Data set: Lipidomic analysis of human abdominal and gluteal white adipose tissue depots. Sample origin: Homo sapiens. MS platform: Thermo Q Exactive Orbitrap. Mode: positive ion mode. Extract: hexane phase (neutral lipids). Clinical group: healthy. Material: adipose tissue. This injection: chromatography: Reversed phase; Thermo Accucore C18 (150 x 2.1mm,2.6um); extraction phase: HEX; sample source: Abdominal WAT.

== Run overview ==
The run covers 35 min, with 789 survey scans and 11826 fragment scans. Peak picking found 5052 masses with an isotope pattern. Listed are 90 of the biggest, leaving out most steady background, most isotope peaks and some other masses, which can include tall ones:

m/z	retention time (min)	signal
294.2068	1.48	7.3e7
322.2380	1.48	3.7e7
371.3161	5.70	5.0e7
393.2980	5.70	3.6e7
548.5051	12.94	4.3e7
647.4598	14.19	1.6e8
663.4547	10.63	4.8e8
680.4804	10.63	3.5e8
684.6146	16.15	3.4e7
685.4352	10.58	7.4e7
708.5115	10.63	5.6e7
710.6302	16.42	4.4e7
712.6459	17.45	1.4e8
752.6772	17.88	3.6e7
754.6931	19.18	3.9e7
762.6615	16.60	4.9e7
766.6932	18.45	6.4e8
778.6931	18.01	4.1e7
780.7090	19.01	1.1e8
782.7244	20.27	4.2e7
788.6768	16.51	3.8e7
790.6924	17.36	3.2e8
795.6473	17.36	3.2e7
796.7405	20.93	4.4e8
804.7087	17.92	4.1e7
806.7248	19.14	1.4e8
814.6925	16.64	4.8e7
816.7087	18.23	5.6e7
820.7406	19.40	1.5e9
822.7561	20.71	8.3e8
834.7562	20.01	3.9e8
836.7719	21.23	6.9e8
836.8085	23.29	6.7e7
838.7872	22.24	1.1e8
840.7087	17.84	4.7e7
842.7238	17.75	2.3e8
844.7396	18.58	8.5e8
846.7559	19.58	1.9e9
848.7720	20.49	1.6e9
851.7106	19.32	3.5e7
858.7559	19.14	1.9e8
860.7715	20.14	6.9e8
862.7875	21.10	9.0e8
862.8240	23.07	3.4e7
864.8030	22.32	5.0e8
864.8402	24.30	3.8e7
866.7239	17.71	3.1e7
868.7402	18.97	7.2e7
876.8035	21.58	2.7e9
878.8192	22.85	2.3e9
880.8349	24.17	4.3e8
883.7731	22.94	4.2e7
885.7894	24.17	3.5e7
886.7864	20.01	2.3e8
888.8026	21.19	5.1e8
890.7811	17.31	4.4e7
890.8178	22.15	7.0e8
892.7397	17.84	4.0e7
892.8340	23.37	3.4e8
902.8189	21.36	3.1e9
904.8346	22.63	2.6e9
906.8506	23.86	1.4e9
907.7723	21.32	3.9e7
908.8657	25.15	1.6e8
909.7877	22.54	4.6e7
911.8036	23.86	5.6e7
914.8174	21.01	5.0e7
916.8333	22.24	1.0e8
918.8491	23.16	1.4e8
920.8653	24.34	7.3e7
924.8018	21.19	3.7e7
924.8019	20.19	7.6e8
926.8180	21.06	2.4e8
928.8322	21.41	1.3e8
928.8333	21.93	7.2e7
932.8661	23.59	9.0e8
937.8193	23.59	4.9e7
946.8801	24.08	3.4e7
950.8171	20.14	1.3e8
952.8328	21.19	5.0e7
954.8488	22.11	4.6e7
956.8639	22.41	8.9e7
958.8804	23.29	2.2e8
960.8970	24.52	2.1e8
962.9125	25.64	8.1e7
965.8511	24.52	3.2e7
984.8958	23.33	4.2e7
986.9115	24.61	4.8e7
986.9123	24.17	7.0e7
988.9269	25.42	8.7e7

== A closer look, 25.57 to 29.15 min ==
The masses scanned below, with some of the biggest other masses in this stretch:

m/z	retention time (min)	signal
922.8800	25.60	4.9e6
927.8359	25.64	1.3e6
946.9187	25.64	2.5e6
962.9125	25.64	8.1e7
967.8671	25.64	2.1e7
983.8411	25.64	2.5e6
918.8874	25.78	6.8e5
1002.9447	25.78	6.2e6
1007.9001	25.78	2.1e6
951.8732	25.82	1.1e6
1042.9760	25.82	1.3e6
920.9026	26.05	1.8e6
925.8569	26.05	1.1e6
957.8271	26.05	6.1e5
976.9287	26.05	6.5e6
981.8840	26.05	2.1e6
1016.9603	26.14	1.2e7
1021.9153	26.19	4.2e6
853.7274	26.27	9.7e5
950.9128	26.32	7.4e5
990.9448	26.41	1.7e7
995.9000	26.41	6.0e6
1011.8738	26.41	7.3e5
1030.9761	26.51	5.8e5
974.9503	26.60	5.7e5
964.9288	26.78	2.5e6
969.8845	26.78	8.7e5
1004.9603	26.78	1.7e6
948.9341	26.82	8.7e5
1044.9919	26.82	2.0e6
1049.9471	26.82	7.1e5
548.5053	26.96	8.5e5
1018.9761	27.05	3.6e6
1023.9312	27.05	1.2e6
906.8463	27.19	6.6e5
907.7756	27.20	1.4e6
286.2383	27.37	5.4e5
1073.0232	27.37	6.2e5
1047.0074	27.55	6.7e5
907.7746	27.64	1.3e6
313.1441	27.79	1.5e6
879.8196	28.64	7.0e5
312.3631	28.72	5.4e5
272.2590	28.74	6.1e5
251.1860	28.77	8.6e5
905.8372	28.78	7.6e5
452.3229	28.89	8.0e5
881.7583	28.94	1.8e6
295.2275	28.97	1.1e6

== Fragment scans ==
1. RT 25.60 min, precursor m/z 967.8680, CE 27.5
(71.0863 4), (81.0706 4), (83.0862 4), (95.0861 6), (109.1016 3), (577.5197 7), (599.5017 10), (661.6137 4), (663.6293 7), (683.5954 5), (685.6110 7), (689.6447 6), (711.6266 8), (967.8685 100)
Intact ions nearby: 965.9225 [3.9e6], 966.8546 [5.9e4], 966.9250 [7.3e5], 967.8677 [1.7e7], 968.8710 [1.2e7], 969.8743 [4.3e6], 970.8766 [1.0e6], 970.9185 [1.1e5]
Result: Best ion formula, uncertain: C61H116NaO6+.
Assigned peaks:
71.0863: C5H11+
81.0706: C6H9+
83.0862: C6H11+
95.0861: C7H11+
109.1016: C8H13+
577.5197: C35H70NaO4+
599.5017: C37H68NaO4+
661.6137: C41H82NaO4+
663.6293: C41H84NaO4+
689.6447: C43H86NaO4+
967.8685: C61H116NaO6+ precursor

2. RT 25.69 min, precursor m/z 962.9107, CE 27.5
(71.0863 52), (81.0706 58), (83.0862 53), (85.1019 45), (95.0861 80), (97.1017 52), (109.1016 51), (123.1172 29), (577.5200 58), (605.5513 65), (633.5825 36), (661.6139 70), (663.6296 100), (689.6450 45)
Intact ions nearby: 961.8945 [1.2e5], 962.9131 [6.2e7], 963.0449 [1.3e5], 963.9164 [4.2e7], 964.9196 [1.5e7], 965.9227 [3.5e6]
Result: Appears at about the same time as scan 1, and the two masses fit one molecule, C61H116O6, as [M+Na]+ there and [M+NH4]+ here. triacylglycerol; TG 58:1; C61H116O6; [M+NH4]+.
Assigned peaks:
71.0863: C5H11+
81.0706: C6H9+
83.0862: C6H11+
85.1019: C6H13+
95.0861: C7H11+
97.1017: C7H13+
109.1016: C8H13+
577.5200: C37H69O4+
605.5513: C39H73O4+
633.5825: C41H77O4+
661.6139: C43H81O4+
663.6296: C43H83O4+

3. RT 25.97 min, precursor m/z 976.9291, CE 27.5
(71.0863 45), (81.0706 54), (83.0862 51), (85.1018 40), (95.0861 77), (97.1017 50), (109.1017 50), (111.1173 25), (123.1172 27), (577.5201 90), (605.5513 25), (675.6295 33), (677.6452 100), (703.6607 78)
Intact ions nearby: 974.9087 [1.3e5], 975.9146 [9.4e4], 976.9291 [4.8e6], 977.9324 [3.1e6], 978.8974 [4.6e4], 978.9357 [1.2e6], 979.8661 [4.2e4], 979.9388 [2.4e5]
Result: Lipid: TG 59:1 (C62H118O6, [M+NH4]+).
Assigned peaks:
71.0863: C5H11+
81.0706: C6H9+
83.0862: C6H11+
85.1018: C6H13+
95.0861: C7H11+
97.1017: C7H13+
109.1017: C8H13+
111.1173: C8H15+
577.5201: C37H69O4+
605.5513: C39H73O4+
675.6295: C44H83O4+
677.6452: C44H85O4+

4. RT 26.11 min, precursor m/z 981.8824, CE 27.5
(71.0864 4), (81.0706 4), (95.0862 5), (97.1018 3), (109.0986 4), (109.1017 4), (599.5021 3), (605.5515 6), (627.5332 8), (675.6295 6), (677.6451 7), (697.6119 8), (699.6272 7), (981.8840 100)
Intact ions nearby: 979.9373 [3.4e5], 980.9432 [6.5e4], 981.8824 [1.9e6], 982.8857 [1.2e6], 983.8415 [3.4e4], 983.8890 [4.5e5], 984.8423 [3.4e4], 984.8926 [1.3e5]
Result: Elutes with scan 3, and the two masses fit one molecule, C62H118O6, as [M+NH4]+ there and [M+Na]+ here. So this ion is probably C62H118NaO6+.
Assigned peaks:
71.0864: C5H11+
81.0706: C6H9+
95.0862: C7H11+
97.1018: C7H13+
109.1017: C8H13+
599.5021: C37H68NaO4+
627.5332: C39H72NaO4+
697.6119: C44H82NaO4+
699.6272: C44H84NaO4+
981.8840: C62H118NaO6+ precursor

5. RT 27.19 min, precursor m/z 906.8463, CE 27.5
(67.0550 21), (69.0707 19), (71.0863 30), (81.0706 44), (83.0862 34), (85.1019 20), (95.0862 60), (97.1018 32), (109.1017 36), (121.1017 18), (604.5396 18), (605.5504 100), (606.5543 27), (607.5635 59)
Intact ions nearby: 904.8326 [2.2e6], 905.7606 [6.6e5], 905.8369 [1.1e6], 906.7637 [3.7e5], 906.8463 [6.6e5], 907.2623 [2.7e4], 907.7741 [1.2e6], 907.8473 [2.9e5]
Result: [M+NH4]+ of TG 54:1, C57H108O6 (rule-based lipid annotation).
Assigned peaks:
67.0550: C5H7+
69.0707: C5H9+
71.0863: C5H11+
81.0706: C6H9+
83.0862: C6H11+
85.1019: C6H13+
95.0862: C7H11+
97.1018: C7H13+
109.1017: C8H13+

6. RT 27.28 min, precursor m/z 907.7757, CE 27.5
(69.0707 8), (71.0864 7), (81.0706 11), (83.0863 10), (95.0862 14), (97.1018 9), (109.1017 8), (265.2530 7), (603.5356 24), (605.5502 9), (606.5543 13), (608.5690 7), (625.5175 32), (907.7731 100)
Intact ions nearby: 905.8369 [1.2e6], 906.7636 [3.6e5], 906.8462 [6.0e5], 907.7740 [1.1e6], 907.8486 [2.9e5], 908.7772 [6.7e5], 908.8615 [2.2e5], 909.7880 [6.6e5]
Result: Best ion formula, uncertain: C57H104NaO6+.
Assigned peaks:
69.0707: C5H9+
71.0864: C5H11+
81.0706: C6H9+
83.0863: C6H11+
95.0862: C7H11+
97.1018: C7H13+
109.1017: C8H13+
265.2530: C18H33O+
605.5502: C37H74NaO4+
625.5175: C39H70NaO4+
907.7731: C57H104NaO6+ precursor

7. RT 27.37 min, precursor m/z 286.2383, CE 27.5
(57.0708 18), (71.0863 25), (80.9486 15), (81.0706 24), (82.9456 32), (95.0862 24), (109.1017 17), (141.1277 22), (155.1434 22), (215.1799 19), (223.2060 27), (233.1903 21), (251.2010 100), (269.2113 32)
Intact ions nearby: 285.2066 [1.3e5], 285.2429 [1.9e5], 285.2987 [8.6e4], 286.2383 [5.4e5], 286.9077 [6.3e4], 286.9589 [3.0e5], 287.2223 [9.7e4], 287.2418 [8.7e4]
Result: Best ion formula, uncertain: C16H32NO3+. Confidence 0.87.
Assigned peaks:
57.0708: C4H9+
71.0863: C5H11+
81.0706: C6H9+
95.0862: C7H11+
109.1017: C8H13+
141.1277: C9H17O+
155.1434: C10H19O+
215.1799: C16H23+
223.2060: C15H27O+ (CH5NO2 lost)
233.1903: C16H25O+ (2 H2O + NH3 lost)
251.2010: C16H27O2+ (H2O + NH3 lost)

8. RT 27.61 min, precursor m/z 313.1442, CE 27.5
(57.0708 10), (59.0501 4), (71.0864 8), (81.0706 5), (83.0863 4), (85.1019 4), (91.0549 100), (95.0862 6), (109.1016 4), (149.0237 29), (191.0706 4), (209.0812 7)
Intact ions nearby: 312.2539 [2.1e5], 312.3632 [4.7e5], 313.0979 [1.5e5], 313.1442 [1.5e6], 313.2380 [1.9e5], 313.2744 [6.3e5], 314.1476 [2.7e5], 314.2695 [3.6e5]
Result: [M+H]+ of C19H20O4: Benzyl butyl phthalate, CCCCOC(=O)c1ccccc1C(=O)OCc1ccccc1, or an isomer much like it. Confidence 0.90.
Assigned peaks:
57.0708: C4H9+
59.0501: C3H7O+
71.0864: C5H11+
81.0706: C6H9+
85.1019: C6H13+
91.0549: C7H7+
95.0862: C7H11+
149.0237: C8H5O3+
191.0706: C11H11O3+
209.0812: C11H13O4+

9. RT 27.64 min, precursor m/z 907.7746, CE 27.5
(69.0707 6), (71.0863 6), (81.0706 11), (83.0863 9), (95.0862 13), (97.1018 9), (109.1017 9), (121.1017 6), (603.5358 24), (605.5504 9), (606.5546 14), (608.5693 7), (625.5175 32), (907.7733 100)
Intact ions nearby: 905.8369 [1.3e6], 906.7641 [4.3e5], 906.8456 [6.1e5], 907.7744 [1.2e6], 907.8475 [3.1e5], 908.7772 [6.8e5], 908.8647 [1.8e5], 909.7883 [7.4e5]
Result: Best ion formula, uncertain: C57H104NaO6+.
Assigned peaks:
69.0707: C5H9+
71.0863: C5H11+
81.0706: C6H9+
83.0863: C6H11+
95.0862: C7H11+
97.1018: C7H13+
109.1017: C8H13+
605.5504: C37H74NaO4+
625.5175: C39H70NaO4+
907.7733: C57H104NaO6+ precursor

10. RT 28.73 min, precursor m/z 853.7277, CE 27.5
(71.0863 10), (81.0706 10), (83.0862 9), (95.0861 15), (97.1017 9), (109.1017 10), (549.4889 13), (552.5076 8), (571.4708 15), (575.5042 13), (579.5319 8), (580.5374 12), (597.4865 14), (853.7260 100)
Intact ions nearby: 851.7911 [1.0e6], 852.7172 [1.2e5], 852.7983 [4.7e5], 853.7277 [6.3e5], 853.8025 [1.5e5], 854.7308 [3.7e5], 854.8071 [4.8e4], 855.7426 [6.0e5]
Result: Ion C53H98NaO6+, likely [M+Na]+ of C53H98O6; structure open. Confidence 0.92.
Assigned peaks:
71.0863: C5H11+
81.0706: C6H9+
83.0862: C6H11+
95.0861: C7H11+
97.1017: C7H13+
109.1017: C8H13+
571.4708: C35H64NaO4+
597.4865: C37H66NaO4+
853.7260: C53H98NaO6+ precursor

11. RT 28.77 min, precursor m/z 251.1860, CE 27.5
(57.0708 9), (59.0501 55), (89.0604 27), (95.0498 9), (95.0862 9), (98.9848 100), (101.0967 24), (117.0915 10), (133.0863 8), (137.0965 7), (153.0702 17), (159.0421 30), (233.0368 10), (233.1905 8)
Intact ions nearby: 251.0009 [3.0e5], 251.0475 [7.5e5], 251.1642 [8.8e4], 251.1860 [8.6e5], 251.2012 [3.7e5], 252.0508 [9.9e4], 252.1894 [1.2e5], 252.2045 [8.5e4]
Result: Ion C12H27O5+, likely [M+H]+ of C12H26O5; structure open. The spectrum may be mixed.

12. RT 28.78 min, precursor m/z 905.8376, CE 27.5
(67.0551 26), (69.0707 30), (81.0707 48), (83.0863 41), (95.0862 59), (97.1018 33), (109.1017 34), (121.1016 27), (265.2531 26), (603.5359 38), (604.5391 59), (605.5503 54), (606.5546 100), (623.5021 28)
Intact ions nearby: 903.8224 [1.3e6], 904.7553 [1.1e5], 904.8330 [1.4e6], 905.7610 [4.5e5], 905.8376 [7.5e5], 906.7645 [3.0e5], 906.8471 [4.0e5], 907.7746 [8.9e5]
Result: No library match. No confident formula. Low-mass fragments fit 109.1017 C8H13+, 97.1018 C7H13+, 95.0862 C7H11+, 83.0863 C6H11+, 81.0707 C6H9+, 69.0707 C5H9+, 67.0551 C5H7+.

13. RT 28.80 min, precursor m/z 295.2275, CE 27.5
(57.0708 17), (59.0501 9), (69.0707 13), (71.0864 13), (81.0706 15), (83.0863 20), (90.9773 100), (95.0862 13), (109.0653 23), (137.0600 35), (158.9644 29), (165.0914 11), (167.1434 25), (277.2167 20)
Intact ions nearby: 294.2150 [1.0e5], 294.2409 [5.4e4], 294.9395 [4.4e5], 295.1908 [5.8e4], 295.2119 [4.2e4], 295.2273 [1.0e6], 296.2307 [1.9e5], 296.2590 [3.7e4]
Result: The ion is C18H31O3+. Confidence 0.99.
Assigned peaks:
57.0708: C4H9+
59.0501: C3H7O+
69.0707: C5H9+
71.0864: C5H11+
81.0706: C6H9+
83.0863: C6H11+
95.0862: C7H11+
109.0653: C7H9O+
137.0600: C8H9O2+
165.0914: C10H13O2+
167.1434: C11H19O+
277.2167: C18H29O2+ (H2O lost)

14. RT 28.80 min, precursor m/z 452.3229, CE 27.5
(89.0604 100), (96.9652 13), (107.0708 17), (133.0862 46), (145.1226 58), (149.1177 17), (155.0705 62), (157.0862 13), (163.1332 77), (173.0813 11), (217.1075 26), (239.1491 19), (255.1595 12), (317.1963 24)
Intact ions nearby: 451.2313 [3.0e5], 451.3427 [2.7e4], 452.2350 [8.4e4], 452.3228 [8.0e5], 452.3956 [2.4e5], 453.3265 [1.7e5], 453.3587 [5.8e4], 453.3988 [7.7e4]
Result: [M+NH4]+ of C22H42O8, probably Bis[2-(2-butoxyethoxy)ethyl] hexandioate, CCCCOCCOCCOC(=O)CCCCC(=O)OCCOCCOCCCC. Confidence 0.72.
Chance of each structure for C22H42O8 [M+NH4]+:
Bis[2-(2-butoxyethoxy)ethyl] hexandioate, CCCCOCCOCCOC(=O)CCCCC(=O)OCCOCCOCCCC, p=0.72
other, p=0.28
Assigned peaks:
89.0604: C4H9O2+
107.0708: C4H11O3+
133.0862: C6H13O3+
145.1226: C8H17O2+ (*CCOCCOCCCC)
155.0705: C8H11O3+
157.0862: C8H13O3+
163.1332: C8H19O3+ (*OCCOCCOCCCC)
173.0813: C8H13O4+
217.1075: C10H17O5+

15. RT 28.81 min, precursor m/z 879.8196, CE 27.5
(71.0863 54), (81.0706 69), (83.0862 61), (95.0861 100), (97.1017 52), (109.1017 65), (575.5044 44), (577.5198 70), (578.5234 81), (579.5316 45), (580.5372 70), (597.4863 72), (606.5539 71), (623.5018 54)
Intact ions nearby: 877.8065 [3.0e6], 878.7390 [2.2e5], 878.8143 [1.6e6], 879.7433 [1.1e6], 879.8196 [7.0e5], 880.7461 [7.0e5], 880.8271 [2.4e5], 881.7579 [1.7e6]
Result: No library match. No confident formula. Low-mass fragments fit 109.1017 C8H13+, 97.1017 C7H13+, 95.0861 C7H11+, 83.0862 C6H11+, 81.0706 C6H9+, 71.0863 C5H11+. The spectrum may be mixed.

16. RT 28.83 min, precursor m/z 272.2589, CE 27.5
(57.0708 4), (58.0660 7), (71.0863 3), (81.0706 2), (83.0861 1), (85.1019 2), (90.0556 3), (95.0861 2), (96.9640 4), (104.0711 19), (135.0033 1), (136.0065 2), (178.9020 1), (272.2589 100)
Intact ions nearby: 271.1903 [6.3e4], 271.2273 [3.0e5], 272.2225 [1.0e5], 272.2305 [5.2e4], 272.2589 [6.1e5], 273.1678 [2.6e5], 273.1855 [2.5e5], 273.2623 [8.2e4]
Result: Tentatively 2-(Dodecyldimethylammonio)acetate, CCCCCCCCCCCC[N+](C)(C)CC(=O)[O-] or a related isomer (C16H33NO2, [M+H]+). Confidence 0.69.
Assigned peaks:
57.0708: C4H9+
58.0660: C3H8N+
71.0863: C5H11+
81.0706: C6H9+
83.0861: C6H11+
85.1019: C6H13+
90.0556: C3H8NO2+
95.0861: C7H11+
104.0711: C4H10NO2+
272.2589: C16H34NO2+ precursor

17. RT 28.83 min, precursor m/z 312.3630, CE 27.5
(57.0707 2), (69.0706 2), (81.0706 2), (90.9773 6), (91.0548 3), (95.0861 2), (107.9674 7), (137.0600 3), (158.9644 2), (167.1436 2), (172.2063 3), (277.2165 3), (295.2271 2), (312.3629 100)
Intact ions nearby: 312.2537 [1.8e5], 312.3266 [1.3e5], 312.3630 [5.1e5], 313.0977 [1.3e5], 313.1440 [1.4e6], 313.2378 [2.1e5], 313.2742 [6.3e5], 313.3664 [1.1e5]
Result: Best ion formula, uncertain: C21H46N+. This spectrum alone may not be enough to confirm it. The spectrum may be mixed.

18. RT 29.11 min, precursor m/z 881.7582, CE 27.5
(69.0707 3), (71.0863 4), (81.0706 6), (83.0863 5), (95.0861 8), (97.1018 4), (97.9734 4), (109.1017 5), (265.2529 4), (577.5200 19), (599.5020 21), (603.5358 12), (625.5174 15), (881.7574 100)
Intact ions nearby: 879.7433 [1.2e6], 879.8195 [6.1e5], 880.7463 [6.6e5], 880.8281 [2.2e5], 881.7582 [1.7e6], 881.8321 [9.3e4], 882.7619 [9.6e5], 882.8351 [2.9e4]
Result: Ion C55H102NaO6+, likely [M+Na]+ of C55H102O6; structure open. Confidence 0.91. Likely class: Glycerolipids.
Assigned peaks:
69.0707: C5H9+
71.0863: C5H11+
81.0706: C6H9+
83.0863: C6H11+
95.0861: C7H11+
97.1018: C7H13+
109.1017: C8H13+
599.5020: C37H68NaO4+
625.5174: C39H70NaO4+
881.7574: C55H102NaO6+ precursor

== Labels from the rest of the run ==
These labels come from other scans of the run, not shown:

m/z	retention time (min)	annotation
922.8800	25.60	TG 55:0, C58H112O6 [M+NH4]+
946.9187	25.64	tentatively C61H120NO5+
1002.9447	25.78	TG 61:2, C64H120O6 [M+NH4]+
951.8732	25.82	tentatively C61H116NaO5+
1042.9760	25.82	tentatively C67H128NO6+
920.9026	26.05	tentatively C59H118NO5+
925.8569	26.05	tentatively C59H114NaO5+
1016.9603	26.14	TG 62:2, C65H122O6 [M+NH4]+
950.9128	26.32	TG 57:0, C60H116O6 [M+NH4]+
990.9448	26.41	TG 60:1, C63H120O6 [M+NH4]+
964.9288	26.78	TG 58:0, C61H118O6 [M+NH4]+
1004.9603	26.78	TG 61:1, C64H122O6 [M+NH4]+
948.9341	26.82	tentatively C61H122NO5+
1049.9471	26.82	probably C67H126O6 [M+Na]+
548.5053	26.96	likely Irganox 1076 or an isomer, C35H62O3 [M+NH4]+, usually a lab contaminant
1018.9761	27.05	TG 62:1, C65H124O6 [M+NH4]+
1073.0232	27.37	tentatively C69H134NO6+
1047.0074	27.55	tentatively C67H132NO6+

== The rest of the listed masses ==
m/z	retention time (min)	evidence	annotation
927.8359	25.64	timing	probably [M+Na]+ of the molecule that gives 922.8800 (TG 55:0)
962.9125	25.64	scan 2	TG 58:1, C61H116O6 [M+NH4]+
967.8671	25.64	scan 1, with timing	probably [M+Na]+ of the molecule that gives 962.9125 (TG 58:1)
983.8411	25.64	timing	probably [M+K]+ of the molecule that gives 962.9125 (TG 58:1)
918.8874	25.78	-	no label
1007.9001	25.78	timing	probably [M+Na]+ of the molecule that gives 1002.9447 (TG 61:2)
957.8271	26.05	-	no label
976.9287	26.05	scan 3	TG 59:1, C62H118O6 [M+NH4]+
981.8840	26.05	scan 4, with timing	probably [M+Na]+ of the molecule that gives 976.9287 (TG 59:1)
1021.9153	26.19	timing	probably [M+Na]+ of the molecule that gives 1016.9603 (TG 62:2)
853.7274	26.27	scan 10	probably C53H98O6 [M+Na]+
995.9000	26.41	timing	probably [M+Na]+ of the molecule that gives 990.9448 (TG 60:1)
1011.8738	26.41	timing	probably [M+K]+ of the molecule that gives 990.9448 (TG 60:1)
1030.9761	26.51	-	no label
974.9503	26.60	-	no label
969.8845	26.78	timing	probably [M+Na]+ of the molecule that gives 964.9288 (TG 58:0)
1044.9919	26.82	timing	probably [M+NH4]+ of the molecule that gives 1049.9471 (C67H126O6)
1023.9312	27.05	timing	probably [M+Na]+ of the molecule that gives 1018.9761 (TG 62:1)
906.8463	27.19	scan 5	TG 54:1, C57H108O6 [M+NH4]+
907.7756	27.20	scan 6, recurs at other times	tentatively C57H104NaO6+ (perhaps background, or a peak's tail)
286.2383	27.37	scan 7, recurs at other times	tentatively C16H32NO3+ (perhaps background, or a peak's tail)
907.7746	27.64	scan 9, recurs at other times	tentatively C57H104NaO6+ (perhaps background, or a peak's tail)
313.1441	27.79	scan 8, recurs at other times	Benzyl butyl phthalate or an isomer, C19H20O4 [M+H]+, usually a lab contaminant (perhaps background, or a peak's tail)
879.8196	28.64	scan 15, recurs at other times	no label (perhaps background, or a peak's tail)
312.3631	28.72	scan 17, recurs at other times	tentatively C21H46N+ (the spectrum may be mixed) (perhaps background, or a peak's tail)
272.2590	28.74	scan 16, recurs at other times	tentatively 2-(Dodecyldimethylammonio)acetate or an isomer, C16H33NO2 [M+H]+, usually a lab contaminant (perhaps background, or a peak's tail)
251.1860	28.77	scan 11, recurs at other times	probably C12H26O5 [M+H]+ (the spectrum may be mixed) (perhaps background, or a peak's tail)
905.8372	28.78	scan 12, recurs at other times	no label (perhaps background, or a peak's tail)
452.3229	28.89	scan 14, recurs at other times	likely Bis[2-(2-butoxyethoxy)ethyl] hexandioate, C22H42O8 [M+NH4]+, usually a lab contaminant (perhaps background, or a peak's tail)
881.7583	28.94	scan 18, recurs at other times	probably C55H102O6 [M+Na]+ (perhaps background, or a peak's tail)
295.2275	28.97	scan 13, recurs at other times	C18H31O3+ (perhaps background, or a peak's tail)

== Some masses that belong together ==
- At 25.60 min, 2 masses probably come from one molecule, TG 55:0 (C58H112O6): 922.8800 [M+NH4]+ and 927.8359 [M+Na]+.
- At 25.64 min, 3 masses probably come from one molecule, TG 58:1 (C61H116O6): 962.9125 [M+NH4]+, 967.8671 [M+Na]+ and 983.8411 [M+K]+.
- At 25.78 min, 2 masses probably come from one molecule, TG 61:2 (C64H120O6): 1002.9447 [M+NH4]+ and 1007.9001 [M+Na]+.
- At 26.05 min, 2 masses probably come from one molecule, TG 59:1 (C62H118O6): 976.9287 [M+NH4]+ and 981.8840 [M+Na]+.
- At 26.14 min, 2 masses probably come from one molecule, TG 62:2 (C65H122O6): 1016.9603 [M+NH4]+ and 1021.9153 [M+Na]+.
- At 26.41 min, 3 masses probably come from one molecule, TG 60:1 (C63H120O6): 990.9448 [M+NH4]+, 995.9000 [M+Na]+ and 1011.8738 [M+K]+.
- At 26.78 min, 2 masses probably come from one molecule, TG 58:0 (C61H118O6): 964.9288 [M+NH4]+ and 969.8845 [M+Na]+.
- At 26.82 min, 2 masses probably come from one molecule, C67H126O6: 1049.9471 [M+Na]+ and 1044.9919 [M+NH4]+.
- At 27.05 min, 2 masses probably come from one molecule, TG 62:1 (C65H124O6): 1018.9761 [M+NH4]+ and 1023.9312 [M+Na]+.